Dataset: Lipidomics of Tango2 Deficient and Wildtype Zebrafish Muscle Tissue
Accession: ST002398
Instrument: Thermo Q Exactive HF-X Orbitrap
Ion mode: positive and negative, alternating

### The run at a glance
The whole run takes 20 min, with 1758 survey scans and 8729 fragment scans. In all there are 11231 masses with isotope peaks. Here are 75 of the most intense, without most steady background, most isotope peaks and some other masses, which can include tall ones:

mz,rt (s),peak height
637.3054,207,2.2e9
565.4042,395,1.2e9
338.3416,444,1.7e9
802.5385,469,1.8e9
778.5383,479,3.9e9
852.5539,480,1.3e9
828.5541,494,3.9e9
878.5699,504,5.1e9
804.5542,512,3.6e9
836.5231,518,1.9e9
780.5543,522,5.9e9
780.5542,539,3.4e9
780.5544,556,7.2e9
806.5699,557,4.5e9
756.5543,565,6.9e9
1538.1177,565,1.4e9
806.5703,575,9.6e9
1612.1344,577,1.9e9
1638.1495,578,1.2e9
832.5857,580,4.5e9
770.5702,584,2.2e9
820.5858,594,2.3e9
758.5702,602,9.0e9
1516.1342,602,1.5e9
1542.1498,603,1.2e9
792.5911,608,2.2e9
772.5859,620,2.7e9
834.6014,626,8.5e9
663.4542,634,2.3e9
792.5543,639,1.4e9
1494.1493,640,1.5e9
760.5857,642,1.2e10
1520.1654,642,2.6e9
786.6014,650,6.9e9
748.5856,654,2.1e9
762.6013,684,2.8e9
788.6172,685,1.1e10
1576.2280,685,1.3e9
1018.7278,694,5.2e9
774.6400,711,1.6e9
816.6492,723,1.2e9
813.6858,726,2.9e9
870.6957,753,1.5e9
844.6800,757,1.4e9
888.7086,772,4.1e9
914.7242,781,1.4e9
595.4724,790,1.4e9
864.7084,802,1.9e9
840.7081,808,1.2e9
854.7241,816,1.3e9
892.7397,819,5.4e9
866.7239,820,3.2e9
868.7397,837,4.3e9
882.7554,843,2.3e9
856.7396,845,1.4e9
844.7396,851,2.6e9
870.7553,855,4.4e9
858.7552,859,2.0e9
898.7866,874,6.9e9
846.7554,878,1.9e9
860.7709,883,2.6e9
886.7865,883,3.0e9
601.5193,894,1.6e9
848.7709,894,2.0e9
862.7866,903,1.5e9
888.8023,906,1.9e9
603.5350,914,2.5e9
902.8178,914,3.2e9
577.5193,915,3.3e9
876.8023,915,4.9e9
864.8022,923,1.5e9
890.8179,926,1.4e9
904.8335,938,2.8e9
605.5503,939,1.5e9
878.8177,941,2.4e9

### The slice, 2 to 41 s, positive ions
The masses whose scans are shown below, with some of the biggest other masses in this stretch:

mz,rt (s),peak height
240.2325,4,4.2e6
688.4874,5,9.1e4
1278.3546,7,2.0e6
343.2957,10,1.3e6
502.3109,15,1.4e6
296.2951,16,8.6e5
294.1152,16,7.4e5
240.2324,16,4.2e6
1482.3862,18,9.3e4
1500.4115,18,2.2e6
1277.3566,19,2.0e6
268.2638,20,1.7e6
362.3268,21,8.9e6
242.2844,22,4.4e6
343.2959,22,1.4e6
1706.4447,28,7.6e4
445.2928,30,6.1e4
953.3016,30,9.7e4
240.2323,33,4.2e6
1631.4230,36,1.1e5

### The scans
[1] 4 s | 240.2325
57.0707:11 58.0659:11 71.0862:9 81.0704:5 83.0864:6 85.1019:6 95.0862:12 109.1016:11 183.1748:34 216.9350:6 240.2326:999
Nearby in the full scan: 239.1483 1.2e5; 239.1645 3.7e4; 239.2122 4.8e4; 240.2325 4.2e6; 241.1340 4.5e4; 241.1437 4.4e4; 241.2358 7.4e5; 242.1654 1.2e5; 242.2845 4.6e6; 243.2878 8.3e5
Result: Composition C15H30NO+; not identified further.
Fragment ions: m/z 57.0707 C4H9+; m/z 58.0659 C3H8N+; m/z 71.0862 C5H11+; m/z 81.0704 C6H9+; m/z 83.0864 C6H11+; m/z 85.1019 C6H13+; m/z 95.0862 C7H11+; m/z 109.1016 C8H13+; m/z 183.1748 C12H23O+ (C3H7N lost); m/z 240.2326 C15H30NO+ precursor

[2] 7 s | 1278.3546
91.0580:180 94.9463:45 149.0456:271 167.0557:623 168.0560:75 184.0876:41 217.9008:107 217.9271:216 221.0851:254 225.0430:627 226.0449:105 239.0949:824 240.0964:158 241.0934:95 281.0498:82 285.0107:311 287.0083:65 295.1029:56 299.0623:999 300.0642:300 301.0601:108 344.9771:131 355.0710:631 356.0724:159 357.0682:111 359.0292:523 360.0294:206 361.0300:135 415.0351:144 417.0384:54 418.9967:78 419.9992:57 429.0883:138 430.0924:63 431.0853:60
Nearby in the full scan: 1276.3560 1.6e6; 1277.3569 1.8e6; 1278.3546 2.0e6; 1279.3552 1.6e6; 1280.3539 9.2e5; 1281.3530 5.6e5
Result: Likely siloxane background ion.

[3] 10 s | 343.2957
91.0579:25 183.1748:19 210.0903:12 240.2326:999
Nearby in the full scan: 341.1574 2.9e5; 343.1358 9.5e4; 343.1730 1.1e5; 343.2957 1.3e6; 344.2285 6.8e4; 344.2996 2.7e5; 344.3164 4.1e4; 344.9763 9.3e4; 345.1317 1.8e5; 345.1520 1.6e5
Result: Composition C19H39N2O3+; not identified further. Class: Carboxylic acids and derivatives.
Fragment ions: m/z 240.2326 C15H30NO+

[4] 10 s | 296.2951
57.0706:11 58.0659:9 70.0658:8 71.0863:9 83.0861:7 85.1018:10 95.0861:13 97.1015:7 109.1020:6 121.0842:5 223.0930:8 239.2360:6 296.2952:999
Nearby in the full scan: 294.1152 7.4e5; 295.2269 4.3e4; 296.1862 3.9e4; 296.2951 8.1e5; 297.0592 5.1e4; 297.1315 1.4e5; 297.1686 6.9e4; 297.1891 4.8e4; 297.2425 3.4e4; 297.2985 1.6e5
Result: Composition C19H38NO+; not identified further.
Fragment ions: m/z 57.0706 C4H9+; m/z 58.0659 C3H8N+; m/z 70.0658 C4H8N+; m/z 71.0863 C5H11+; m/z 83.0861 C6H11+; m/z 85.1018 C6H13+; m/z 95.0861 C7H11+; m/z 97.1015 C7H13+; m/z 109.1020 C8H13+; m/z 296.2952 C19H38NO+ precursor

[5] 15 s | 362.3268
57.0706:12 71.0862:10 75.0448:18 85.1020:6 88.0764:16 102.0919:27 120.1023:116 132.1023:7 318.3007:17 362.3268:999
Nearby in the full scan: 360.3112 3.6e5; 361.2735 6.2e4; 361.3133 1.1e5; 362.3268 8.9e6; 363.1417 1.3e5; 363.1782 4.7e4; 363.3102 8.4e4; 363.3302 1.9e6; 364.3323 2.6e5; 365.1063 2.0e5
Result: Composition C20H44NO4+; not identified further. Class: Organonitrogen compounds.
Fragment ions: m/z 57.0706 C4H9+; m/z 71.0862 C5H11+; m/z 75.0448 C3H7O2+; m/z 85.1020 C6H13+; m/z 88.0764 C4H10NO+; m/z 102.0919 C5H12NO+; m/z 120.1023 C5H14NO2+; m/z 132.1023 C6H14NO2+; m/z 318.3007 C18H40NO3+ (C2H4O lost); m/z 362.3268 C20H44NO4+ precursor

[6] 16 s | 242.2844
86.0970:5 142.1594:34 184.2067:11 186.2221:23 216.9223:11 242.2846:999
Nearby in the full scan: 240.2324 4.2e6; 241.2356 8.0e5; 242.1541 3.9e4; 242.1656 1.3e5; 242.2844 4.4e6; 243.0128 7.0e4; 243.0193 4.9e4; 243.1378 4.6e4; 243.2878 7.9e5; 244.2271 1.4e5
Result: Composition C16H36N+; not identified further. Class: Organonitrogen compounds.
Fragment ions: m/z 86.0970 C5H12N+; m/z 142.1594 C9H20N+; m/z 184.2067 C12H26N+ (C4H10 lost); m/z 186.2221 C12H28N+ (C4H8 lost); m/z 242.2846 C16H36N+ precursor

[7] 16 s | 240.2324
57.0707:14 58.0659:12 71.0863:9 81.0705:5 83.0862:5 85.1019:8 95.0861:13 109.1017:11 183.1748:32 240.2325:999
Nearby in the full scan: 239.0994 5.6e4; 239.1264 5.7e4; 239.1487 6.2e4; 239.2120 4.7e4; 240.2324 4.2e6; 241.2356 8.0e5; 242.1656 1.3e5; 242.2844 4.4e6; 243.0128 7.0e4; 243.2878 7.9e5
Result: Composition C15H30NO+; not identified further.
Fragment ions: m/z 57.0707 C4H9+; m/z 58.0659 C3H8N+; m/z 71.0863 C5H11+; m/z 81.0705 C6H9+; m/z 83.0862 C6H11+; m/z 85.1019 C6H13+; m/z 95.0861 C7H11+; m/z 109.1017 C8H13+; m/z 183.1748 C12H23O+ (C3H7N lost); m/z 240.2325 C15H30NO+ precursor

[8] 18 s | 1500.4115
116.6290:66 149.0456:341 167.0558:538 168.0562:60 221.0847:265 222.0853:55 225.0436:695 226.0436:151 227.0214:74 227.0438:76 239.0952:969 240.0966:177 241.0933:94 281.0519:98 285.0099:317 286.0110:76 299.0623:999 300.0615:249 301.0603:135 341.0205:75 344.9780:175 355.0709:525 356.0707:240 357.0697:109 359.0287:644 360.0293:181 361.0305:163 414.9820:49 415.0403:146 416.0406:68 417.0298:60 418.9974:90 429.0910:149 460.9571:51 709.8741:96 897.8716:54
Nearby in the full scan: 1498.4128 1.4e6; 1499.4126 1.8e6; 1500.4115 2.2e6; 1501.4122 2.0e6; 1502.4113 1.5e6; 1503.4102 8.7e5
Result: Likely siloxane background ion.

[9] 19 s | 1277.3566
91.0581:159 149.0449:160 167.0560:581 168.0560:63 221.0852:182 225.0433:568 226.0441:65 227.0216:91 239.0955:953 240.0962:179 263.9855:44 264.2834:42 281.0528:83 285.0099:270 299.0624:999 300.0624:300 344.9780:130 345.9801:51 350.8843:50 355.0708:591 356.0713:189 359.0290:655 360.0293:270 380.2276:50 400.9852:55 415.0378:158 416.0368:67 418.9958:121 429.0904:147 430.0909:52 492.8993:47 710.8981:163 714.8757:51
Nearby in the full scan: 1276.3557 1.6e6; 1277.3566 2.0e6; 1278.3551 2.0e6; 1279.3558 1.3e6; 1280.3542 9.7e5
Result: Likely siloxane background ion.

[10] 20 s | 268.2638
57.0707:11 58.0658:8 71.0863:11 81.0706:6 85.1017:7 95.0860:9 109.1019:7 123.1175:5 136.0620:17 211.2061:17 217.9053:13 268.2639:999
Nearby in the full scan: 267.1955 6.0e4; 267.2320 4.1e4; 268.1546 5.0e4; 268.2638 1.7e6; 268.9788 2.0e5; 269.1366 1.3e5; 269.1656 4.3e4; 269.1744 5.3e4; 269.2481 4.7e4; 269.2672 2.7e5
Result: Composition C17H34NO+; not identified further.
Fragment ions: m/z 57.0707 C4H9+; m/z 58.0658 C3H8N+; m/z 71.0863 C5H11+; m/z 81.0706 C6H9+; m/z 85.1017 C6H13+; m/z 95.0860 C7H11+; m/z 109.1019 C8H13+; m/z 123.1175 C9H15+; m/z 211.2061 C14H27O+ (C3H7N lost); m/z 268.2639 C17H34NO+ precursor

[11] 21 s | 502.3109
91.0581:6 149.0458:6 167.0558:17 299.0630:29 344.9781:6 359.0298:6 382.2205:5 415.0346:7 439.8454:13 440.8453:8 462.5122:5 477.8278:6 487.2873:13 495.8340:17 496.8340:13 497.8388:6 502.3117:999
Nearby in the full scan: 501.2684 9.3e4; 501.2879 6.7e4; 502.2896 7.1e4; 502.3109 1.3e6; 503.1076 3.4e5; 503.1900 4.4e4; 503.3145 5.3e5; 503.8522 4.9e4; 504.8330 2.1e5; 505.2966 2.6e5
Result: Likely siloxane background ion.

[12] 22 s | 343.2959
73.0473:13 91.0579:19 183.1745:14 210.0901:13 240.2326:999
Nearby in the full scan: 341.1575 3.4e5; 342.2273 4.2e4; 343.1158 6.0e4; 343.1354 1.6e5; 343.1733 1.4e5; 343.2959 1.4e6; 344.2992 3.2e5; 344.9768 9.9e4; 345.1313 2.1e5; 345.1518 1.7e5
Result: Composition C19H39N2O3+; not identified further. Class: Carboxylic acids and derivatives.
Fragment ions: m/z 240.2326 C15H30NO+

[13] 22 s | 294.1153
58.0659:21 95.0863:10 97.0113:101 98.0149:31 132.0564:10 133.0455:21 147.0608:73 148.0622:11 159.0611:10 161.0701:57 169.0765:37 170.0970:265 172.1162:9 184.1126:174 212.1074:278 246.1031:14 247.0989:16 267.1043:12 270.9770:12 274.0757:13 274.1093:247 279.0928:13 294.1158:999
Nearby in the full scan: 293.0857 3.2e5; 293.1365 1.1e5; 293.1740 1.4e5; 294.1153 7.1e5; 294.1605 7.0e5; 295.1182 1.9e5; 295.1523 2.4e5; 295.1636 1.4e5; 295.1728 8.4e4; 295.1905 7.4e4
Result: Losses from the precursor: HF to 274.1093. Small ions: 170.0970 C12H12N+, 58.0659 C3H8N+. No formula scored well. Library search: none.

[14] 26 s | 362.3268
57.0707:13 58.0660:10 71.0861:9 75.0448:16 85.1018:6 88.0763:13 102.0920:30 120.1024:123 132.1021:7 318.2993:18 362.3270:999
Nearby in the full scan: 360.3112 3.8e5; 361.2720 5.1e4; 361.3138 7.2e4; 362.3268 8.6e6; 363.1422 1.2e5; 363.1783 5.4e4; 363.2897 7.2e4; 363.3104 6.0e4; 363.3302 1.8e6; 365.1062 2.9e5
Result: Composition C20H44NO4+; not identified further. Class: Organonitrogen compounds.
Fragment ions: m/z 57.0707 C4H9+; m/z 58.0660 C3H8N+; m/z 71.0861 C5H11+; m/z 75.0448 C3H7O2+; m/z 85.1018 C6H13+; m/z 88.0763 C4H10NO+; m/z 102.0920 C5H12NO+; m/z 120.1024 C5H14NO2+; m/z 132.1021 C6H14NO2+; m/z 362.3270 C20H44NO4+ precursor

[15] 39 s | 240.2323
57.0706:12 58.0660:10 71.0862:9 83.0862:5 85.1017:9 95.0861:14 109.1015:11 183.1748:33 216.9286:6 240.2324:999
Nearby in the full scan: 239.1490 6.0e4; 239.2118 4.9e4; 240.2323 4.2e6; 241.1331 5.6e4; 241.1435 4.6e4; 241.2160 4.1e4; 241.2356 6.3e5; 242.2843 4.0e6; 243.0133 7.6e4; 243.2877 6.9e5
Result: Composition C15H30NO+; not identified further.
Fragment ions: m/z 57.0706 C4H9+; m/z 58.0660 C3H8N+; m/z 71.0862 C5H11+; m/z 83.0862 C6H11+; m/z 85.1017 C6H13+; m/z 95.0861 C7H11+; m/z 109.1015 C8H13+; m/z 183.1748 C12H23O+ (C3H7N lost); m/z 240.2324 C15H30NO+ precursor

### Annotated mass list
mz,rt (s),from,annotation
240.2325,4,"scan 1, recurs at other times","C15H30NO+ (perhaps background, or a peak's tail)"
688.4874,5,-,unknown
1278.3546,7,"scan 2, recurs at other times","probably a siloxane background ion (perhaps background, or a peak's tail)"
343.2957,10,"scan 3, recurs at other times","C19H39N2O3+ (perhaps background, or a peak's tail)"
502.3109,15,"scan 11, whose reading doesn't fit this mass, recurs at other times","unknown (perhaps background, or a peak's tail)"
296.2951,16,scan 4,C19H38NO+
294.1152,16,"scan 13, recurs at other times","unknown (perhaps background, or a peak's tail)"
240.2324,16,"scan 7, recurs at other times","C15H30NO+ (perhaps background, or a peak's tail)"
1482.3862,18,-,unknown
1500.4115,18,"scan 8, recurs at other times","probably a siloxane background ion (perhaps background, or a peak's tail)"
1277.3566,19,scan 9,probably a siloxane background ion
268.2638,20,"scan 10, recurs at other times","C17H34NO+ (perhaps background, or a peak's tail)"
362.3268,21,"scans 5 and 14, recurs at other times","C20H44NO4+ (perhaps background, or a peak's tail)"
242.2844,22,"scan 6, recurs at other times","C16H36N+ (perhaps background, or a peak's tail)"
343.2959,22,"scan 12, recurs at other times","C19H39N2O3+ (perhaps background, or a peak's tail)"
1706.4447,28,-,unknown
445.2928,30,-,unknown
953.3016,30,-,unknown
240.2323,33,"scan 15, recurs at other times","C15H30NO+ (perhaps background, or a peak's tail)"
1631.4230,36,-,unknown